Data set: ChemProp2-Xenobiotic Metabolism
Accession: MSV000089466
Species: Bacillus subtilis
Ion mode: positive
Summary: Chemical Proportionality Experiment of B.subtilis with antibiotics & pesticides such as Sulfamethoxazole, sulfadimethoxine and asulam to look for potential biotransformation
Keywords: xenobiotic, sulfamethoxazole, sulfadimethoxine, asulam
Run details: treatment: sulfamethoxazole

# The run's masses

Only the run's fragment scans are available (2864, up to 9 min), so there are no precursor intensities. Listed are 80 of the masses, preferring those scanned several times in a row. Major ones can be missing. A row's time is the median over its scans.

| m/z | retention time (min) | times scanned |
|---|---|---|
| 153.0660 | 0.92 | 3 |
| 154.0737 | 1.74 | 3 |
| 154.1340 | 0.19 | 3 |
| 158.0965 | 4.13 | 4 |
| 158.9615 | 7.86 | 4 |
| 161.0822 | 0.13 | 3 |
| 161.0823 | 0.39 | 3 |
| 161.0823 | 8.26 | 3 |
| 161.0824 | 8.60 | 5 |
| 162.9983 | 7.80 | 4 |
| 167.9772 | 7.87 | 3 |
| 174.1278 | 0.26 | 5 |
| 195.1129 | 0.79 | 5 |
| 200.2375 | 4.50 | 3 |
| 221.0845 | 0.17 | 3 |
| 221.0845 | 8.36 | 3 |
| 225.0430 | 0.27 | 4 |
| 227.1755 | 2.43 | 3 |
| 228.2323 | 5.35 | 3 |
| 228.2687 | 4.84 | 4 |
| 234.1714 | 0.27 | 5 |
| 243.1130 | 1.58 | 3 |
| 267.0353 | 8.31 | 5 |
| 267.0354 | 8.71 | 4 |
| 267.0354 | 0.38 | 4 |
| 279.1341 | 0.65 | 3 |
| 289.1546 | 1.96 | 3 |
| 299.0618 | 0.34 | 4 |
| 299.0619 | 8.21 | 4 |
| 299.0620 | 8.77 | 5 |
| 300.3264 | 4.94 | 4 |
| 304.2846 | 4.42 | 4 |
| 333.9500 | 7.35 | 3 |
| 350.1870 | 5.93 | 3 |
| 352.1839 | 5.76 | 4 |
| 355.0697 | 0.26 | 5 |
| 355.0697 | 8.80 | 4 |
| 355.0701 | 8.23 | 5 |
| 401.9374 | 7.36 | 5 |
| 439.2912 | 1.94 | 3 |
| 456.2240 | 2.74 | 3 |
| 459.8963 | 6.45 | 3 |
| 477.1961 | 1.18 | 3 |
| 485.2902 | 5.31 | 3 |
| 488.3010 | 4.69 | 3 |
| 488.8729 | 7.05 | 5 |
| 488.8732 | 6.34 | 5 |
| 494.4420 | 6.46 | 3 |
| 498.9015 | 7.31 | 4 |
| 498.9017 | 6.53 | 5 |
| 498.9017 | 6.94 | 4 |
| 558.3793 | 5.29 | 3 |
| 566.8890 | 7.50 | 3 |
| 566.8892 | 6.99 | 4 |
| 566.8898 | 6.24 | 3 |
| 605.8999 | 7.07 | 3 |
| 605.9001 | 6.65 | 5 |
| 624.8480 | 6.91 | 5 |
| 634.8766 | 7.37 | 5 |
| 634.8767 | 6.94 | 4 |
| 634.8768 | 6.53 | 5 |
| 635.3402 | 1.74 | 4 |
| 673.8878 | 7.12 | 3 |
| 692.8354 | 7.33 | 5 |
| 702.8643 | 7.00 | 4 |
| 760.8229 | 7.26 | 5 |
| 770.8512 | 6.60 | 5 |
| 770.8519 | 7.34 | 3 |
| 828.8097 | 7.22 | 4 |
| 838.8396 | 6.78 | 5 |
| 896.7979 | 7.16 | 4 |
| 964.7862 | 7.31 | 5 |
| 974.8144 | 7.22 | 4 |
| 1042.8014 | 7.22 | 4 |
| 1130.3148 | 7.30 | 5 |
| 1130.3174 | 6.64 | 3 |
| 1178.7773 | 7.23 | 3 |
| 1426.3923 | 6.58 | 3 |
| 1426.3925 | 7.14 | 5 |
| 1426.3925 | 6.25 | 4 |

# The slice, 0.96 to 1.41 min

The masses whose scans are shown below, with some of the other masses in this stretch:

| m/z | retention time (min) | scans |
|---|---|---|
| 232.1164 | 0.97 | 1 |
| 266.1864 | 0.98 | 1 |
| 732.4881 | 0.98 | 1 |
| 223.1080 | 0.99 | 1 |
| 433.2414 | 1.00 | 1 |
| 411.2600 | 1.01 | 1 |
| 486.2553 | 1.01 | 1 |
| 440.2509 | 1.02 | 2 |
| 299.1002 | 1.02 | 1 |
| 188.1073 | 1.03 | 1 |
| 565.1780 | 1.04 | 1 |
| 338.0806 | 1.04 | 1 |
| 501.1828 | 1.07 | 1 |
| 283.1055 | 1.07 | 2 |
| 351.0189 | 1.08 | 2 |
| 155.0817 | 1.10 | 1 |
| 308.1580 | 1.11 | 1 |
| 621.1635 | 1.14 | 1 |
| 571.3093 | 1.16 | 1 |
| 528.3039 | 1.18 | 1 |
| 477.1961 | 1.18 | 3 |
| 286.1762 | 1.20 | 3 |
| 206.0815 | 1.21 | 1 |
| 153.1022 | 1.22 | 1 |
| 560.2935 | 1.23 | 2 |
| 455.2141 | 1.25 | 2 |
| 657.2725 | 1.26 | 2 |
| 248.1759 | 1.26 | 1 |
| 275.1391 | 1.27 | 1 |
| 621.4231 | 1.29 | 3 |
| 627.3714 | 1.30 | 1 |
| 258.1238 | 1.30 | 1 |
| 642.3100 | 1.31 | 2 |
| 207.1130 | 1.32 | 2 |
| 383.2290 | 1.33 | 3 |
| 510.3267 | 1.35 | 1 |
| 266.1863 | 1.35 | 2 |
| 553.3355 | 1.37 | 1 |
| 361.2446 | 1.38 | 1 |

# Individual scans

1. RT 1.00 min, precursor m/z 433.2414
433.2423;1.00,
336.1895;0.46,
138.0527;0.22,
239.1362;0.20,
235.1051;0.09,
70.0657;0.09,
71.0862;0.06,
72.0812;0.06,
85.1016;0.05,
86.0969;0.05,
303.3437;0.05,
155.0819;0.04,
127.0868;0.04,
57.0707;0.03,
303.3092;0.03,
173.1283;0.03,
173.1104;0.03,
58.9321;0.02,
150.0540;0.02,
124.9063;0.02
[M+Na]+ of C20H34N4O5; a weak lead is CC(C)C(N)C(=O)NC(C(=O)N1CCCC1C(=O)N1CCCC1C(=O)O)C(C)C or something close to it. Class: Polypeptides.
Peak assignments: 57.0707 C4H9+; 70.0657 C4H8N+; 71.0862 C5H11+; 72.0812 C4H10N+; 85.1016 C6H13+; 86.0969 C5H12N+; 127.0868 C6H11N2O+; 138.0527 C5H9NNaO2+; 155.0819 C7H11N2O2+; 173.1283 C8H17N2O2+; 336.1895 C15H27N3NaO4+; 433.2423 C20H34N4NaO5+ precursor

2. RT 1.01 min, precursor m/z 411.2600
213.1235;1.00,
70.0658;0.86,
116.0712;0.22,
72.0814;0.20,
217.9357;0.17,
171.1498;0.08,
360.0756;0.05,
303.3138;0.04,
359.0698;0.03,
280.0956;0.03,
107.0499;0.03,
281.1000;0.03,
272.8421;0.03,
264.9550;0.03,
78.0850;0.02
Appears at about the same time as scan 1, and together they fit one molecule, C20H34N4O5, as [M+Na]+ there and [M+H]+ here. Likely CC(C)C(N)C(=O)NC(C(=O)N1CCCC1C(=O)N1CCCC1C(=O)O)C(C)C or a close isomer (C20H34N4O5, [M+H]+). Class: Polypeptides.
Peak assignments: 70.0658 C4H8N+; 72.0814 C4H10N+; 116.0712 C5H10NO2+; 171.1498 C9H19N2O+; 213.1235 C10H17N2O3+

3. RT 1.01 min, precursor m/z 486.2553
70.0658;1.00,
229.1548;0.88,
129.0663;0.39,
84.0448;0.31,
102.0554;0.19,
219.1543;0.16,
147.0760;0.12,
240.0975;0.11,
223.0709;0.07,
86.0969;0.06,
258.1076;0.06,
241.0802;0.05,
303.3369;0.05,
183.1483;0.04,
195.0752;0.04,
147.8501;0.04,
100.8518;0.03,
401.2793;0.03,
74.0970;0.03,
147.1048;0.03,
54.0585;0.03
Likely formula C21H35N5O8 ([M+H]+, ion C21H36N5O8+).
Candidates for C21H35N5O8 [M+H]+, with the chance of each: 0.06 CC(C)CC(NC(=O)C1CCCN1C(=O)C(CCC(N)=O)NC(=O)C(N)CCC(=O)O)C(=O)O (in silico); 0.05 CCC(C)C(NC(=O)C1CCCN1C(=O)C(CCC(N)=O)NC(=O)C(N)CCC(=O)O)C(=O)O (in silico); 0.89 something else
Peak assignments: 70.0658 C4H8N+; 84.0448 C4H6NO+; 86.0969 C5H12N+; 102.0554 C4H8NO2+; 129.0663 C5H9N2O2+; 147.0760 C5H11N2O3+; 223.0709 C10H11N2O4+; 229.1548 C11H21N2O3+; 240.0975 C10H14N3O4+

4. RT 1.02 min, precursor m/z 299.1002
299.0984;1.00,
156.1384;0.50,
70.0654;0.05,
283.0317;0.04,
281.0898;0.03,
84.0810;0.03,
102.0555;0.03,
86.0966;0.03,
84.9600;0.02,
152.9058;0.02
Ranked ion formulas (unconfirmed): C9H20N2O7P+ 0.17. Small ions: 102.0555 C4H8NO2+, 86.0966 C5H12N+, 84.0810 C5H10N+, 70.0654 C4H8N+.

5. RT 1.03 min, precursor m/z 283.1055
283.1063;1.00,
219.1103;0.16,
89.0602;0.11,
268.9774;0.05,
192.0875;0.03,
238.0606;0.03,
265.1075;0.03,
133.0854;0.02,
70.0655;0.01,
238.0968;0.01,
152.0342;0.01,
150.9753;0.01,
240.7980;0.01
Composition C14H16N2NaO3+; not identified further. This ion alone may not settle the call.

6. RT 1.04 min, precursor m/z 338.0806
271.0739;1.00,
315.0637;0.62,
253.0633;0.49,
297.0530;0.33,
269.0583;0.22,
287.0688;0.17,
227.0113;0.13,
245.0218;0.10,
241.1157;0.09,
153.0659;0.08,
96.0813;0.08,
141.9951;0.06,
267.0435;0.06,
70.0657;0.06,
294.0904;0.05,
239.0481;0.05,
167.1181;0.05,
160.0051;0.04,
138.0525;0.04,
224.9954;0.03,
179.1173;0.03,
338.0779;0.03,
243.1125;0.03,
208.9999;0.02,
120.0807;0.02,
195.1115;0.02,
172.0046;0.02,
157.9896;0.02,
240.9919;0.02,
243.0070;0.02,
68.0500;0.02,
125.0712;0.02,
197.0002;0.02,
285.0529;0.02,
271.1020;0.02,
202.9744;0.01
Small ions: 153.0659 C7H9N2O2+, 96.0813 C6H10N+, 70.0657 C4H8N+.

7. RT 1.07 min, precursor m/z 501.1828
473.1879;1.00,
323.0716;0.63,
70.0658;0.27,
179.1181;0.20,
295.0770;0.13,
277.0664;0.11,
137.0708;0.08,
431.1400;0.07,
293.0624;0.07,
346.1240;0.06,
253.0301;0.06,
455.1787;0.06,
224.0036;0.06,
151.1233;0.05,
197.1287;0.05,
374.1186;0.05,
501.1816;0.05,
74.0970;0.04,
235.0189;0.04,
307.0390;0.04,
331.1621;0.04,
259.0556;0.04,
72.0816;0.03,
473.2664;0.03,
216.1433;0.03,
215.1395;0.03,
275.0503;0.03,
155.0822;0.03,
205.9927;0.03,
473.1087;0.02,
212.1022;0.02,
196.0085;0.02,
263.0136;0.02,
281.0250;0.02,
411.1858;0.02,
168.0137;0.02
Ranked ion formulas (unconfirmed): C29H26FN2O5+ 0.22. Precursor loses CO to 473.1879. Small ions: 151.1233 C9H15N2+, 137.0708 C7H9N2O+.

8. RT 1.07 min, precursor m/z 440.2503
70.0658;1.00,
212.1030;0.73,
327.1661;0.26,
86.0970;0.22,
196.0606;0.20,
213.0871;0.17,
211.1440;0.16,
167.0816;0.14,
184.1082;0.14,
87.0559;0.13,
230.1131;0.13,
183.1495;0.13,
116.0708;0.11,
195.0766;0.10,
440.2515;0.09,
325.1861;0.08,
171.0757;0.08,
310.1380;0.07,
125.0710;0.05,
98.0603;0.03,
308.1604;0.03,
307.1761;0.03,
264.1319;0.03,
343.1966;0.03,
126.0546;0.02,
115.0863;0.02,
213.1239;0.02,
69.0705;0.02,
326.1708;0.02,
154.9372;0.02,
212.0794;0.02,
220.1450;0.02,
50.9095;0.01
Likely formula C20H33N5O6 ([M+H]+, ion C20H34N5O6+).
Candidates for C20H33N5O6 [M+H]+, with the chance of each: 0.13 CCC(C)C(N)C(=O)N1CCCC1C(=O)NC(CC(N)=O)C(=O)N1CCCC1C(=O)O (in silico); 0.87 something else
Peak assignments: 70.0658 C4H8N+; 86.0970 C5H12N+; 87.0559 C3H7N2O+; 116.0708 C5H10NO2+; 125.0710 C6H9N2O+; 167.0816 C8H11N2O2+; 183.1495 C10H19N2O+; 184.1082 C8H14N3O2+; 195.0766 C9H11N2O3+; 196.0606 C9H10NO4+; 211.1440 C11H19N2O2+; 212.1030 C9H14N3O3+; 213.0871 C9H13N2O4+; 230.1131 C9H16N3O4+; 327.1661 C14H23N4O5+; 440.2515 C20H34N5O6+ precursor

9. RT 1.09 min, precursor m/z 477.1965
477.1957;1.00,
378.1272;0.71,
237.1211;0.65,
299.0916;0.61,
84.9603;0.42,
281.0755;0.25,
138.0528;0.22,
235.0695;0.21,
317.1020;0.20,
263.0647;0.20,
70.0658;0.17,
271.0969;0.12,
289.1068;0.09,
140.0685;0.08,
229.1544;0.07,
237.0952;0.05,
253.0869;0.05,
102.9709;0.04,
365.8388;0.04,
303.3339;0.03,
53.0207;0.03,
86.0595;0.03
Likely formula C20H30N4O8 ([M+Na]+, ion C20H30N4NaO8+).
Candidates for C20H30N4O8 [M+Na]+, with the chance of each: 0.21 CC(C)C(NC(=O)C1CCCN1C(=O)C(CCC(=O)O)NC(=O)C1CCC(=O)N1)C(=O)O (in silico); 0.79 something else
Peak assignments: 70.0658 C4H8N+; 138.0528 C5H9NNaO2+; 140.0685 C5H11NNaO2+; 229.1544 C11H21N2O3+; 235.0695 C9H12N2NaO4+; 237.1211 C10H18N2NaO3+; 253.0869 C16H13O3+; 263.0647 C10H12N2NaO5+; 271.0969 C16H15O4+; 281.0755 C10H14N2NaO6+; 289.1068 C16H17O5+; 299.0916 C17H15O5+; 317.1020 C17H17O6+; 378.1272 C15H21N3NaO7+; 477.1957 C20H30N4NaO8+ precursor

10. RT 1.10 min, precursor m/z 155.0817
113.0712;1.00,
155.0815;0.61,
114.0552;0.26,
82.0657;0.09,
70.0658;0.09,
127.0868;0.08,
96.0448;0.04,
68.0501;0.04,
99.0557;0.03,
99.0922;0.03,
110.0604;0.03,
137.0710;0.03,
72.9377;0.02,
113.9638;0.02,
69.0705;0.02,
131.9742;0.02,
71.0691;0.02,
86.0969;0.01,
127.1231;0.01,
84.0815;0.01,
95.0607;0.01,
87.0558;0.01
Composition C7H11N2O2+; not identified further.
Peak assignments: 70.0658 C4H8N+; 82.0657 C5H8N+; 96.0448 C5H6NO+; 113.0712 C5H9N2O+; 114.0552 C5H8NO2+; 127.0868 C6H11N2O+; 155.0815 C7H11N2O2+ precursor

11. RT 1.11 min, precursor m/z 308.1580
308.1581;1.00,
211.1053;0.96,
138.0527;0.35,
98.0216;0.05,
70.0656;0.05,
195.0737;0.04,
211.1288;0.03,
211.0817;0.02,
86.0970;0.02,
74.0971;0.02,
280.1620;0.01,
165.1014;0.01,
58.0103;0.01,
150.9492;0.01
Likely formula C13H23N3O4 ([M+Na]+, ion C13H23N3NaO4+).
Candidates for C13H23N3O4 [M+Na]+, with the chance of each: 0.45 Val-Ala-Pro, CC(NC(=O)C(N)C(C)C)C(=O)N1CCCC1C(=O)O; 0.09 Ala-Val-Pro, CC(N)C(=O)NC(C(=O)N1CCCC1C(=O)O)C(C)C; 0.46 something else
Peak assignments: 70.0656 C4H8N+; 98.0216 C2H5NNaO2+; 138.0527 C5H9NNaO2+; 211.1053 C8H16N2NaO3+; 308.1581 C13H23N3NaO4+ precursor

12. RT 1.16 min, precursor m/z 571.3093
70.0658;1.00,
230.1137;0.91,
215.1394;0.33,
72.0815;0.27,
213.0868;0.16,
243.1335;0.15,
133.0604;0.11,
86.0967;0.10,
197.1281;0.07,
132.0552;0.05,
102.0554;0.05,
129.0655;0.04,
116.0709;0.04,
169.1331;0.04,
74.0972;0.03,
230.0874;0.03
Small ions: 102.0554 C4H8NO2+, 86.0967 C5H12N+.

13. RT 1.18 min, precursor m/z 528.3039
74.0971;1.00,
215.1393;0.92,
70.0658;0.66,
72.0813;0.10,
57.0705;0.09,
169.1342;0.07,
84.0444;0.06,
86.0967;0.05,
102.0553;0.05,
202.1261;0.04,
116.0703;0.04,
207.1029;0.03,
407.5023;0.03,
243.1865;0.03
Small ions: 169.1342 C9H17N2O+, 86.0967 C5H12N+, 84.0444 C4H6NO+, 72.0813 C4H10N+.

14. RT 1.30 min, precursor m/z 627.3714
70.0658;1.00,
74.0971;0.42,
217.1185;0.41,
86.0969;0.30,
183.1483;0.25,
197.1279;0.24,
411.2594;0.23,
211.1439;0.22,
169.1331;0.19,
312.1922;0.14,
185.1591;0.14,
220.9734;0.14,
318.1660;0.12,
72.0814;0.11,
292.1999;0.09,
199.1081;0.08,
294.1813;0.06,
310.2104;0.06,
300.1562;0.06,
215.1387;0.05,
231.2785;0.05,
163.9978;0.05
[M+H]+ of C29H50N6O9; a weak lead is CCC(C)C(NC(=O)C1CCCN1C(=O)C(N)C(C)C)C(=O)NC(C(=O)N1CCCC1C(=O)NC(C(=O)O)C(C)O)C(C)O or something close to it. Class: Polypeptides.
Candidates for C29H50N6O9 [M+H]+, with the chance of each: 0.12 CCC(C)C(NC(=O)C1CCCN1C(=O)C(N)C(C)C)C(=O)NC(C(=O)N1CCCC1C(=O)NC(C(=O)O)C(C)O)C(C)O; 0.03 CC(C)CC(NC(=O)C1CCCN1C(=O)C(N)C(C)C)C(=O)NC(C(=O)N1CCCC1C(=O)NC(C(=O)O)C(C)O)C(C)O (in silico); 0.85 something else
Peak assignments: 70.0658 C4H8N+; 72.0814 C4H10N+; 74.0971 C4H12N+; 86.0969 C5H12N+; 169.1331 C9H17N2O+; 199.1081 C9H15N2O3+; 211.1439 C11H19N2O2+; 215.1387 C10H19N2O3+; 217.1185 C9H17N2O4+; 294.1813 C15H24N3O3+; 300.1562 C13H22N3O5+; 312.1922 C15H26N3O4+; 318.1660 C13H24N3O6+; 411.2594 C19H39O9+

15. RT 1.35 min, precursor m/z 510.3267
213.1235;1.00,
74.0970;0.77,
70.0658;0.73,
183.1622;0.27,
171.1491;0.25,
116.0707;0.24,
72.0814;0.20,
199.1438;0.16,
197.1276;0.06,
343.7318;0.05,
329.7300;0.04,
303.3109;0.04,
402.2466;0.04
Likely CC(C)C(N)C(=O)NC(C(=O)NC(C(=O)N1CCCC1C(=O)N1CCCC1C(=O)O)C(C)C)C(C)C or a close isomer (C25H43N5O6, [M+H]+). Class: Polypeptides.
Peak assignments: 70.0658 C4H8N+; 72.0814 C4H10N+; 74.0970 C4H12N+; 116.0707 C5H10NO2+; 171.1491 C9H19N2O+; 199.1438 C10H19N2O2+; 213.1235 C10H17N2O3+

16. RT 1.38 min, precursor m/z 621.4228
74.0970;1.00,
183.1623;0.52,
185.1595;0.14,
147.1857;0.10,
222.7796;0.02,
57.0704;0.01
Ranked ion formulas (unconfirmed): C33H57N4O7+ 0.08. Small ions: 74.0970 C4H12N+.

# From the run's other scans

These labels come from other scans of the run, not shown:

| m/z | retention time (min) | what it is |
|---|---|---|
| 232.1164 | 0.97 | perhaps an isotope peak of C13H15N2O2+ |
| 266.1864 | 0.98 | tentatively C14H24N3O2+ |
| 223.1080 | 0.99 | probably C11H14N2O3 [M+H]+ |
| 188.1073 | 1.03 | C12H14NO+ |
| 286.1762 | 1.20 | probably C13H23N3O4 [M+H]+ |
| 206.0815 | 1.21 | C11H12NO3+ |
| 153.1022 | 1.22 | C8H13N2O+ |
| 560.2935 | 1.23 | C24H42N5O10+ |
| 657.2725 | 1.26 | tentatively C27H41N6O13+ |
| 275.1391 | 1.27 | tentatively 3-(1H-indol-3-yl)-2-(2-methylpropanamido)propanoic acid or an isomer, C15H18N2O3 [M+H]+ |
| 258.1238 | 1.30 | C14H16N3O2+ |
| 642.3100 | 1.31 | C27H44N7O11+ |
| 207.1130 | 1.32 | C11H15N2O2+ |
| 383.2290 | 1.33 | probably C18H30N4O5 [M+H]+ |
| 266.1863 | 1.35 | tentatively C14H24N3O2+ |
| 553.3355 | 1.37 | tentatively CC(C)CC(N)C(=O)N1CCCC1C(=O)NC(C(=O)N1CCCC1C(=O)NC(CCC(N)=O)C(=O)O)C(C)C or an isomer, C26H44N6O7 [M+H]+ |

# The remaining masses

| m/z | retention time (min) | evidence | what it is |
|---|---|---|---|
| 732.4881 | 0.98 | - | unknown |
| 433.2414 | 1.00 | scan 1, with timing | probably [M+Na]+ of the molecule that gives 411.2600 (C20H34N4O5) |
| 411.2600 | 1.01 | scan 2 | likely CC(C)C(N)C(=O)NC(C(=O)N1CCCC1C(=O)N1CCCC1C(=O)O)C(C)C or an isomer, C20H34N4O5 [M+H]+ |
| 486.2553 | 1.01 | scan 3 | probably C21H35N5O8 [M+H]+ |
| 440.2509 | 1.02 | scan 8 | probably C20H33N5O6 [M+H]+ |
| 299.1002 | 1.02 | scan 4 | unknown |
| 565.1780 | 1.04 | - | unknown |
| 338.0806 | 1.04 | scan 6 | unknown |
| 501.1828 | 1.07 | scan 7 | unknown |
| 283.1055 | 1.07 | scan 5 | probably C14H16N2NaO3+ |
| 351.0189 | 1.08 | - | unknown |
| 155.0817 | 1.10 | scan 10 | C7H11N2O2+ |
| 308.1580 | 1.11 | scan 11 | probably C13H23N3O4 [M+Na]+ |
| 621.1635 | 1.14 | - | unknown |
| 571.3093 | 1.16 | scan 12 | unknown |
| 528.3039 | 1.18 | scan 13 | unknown |
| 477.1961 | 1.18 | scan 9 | probably C20H30N4O8 [M+Na]+ |
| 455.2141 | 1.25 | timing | probably [M+H]+ of the molecule that gives 477.1961 (C20H30N4O8) |
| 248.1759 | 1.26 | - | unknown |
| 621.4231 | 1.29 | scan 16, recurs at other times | unknown (perhaps background, or a peak's tail) |
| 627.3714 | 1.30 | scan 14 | tentatively CCC(C)C(NC(=O)C1CCCN1C(=O)C(N)C(C)C)C(=O)NC(C(=O)N1CCCC1C(=O)NC(C(=O)O)C(C)O)C(C)O or an isomer, C29H50N6O9 [M+H]+ |
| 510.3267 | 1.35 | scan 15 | likely CC(C)C(N)C(=O)NC(C(=O)NC(C(=O)N1CCCC1C(=O)N1CCCC1C(=O)O)C(C)C)C(C)C or an isomer, C25H43N5O6 [M+H]+ |
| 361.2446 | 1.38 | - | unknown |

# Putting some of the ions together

- At 1.01 min, 2 masses probably come from one molecule, likely CC(C)C(N)C(=O)NC(C(=O)N1CCCC1C(=O)N1CCCC1C(=O)O)C(C)C or an isomer (C20H34N4O5): 411.2600 [M+H]+ and 433.2414 [M+Na]+.
- At 1.18 min, 2 masses probably come from one molecule, C20H30N4O8: 477.1961 [M+Na]+ and 455.2141 [M+H]+.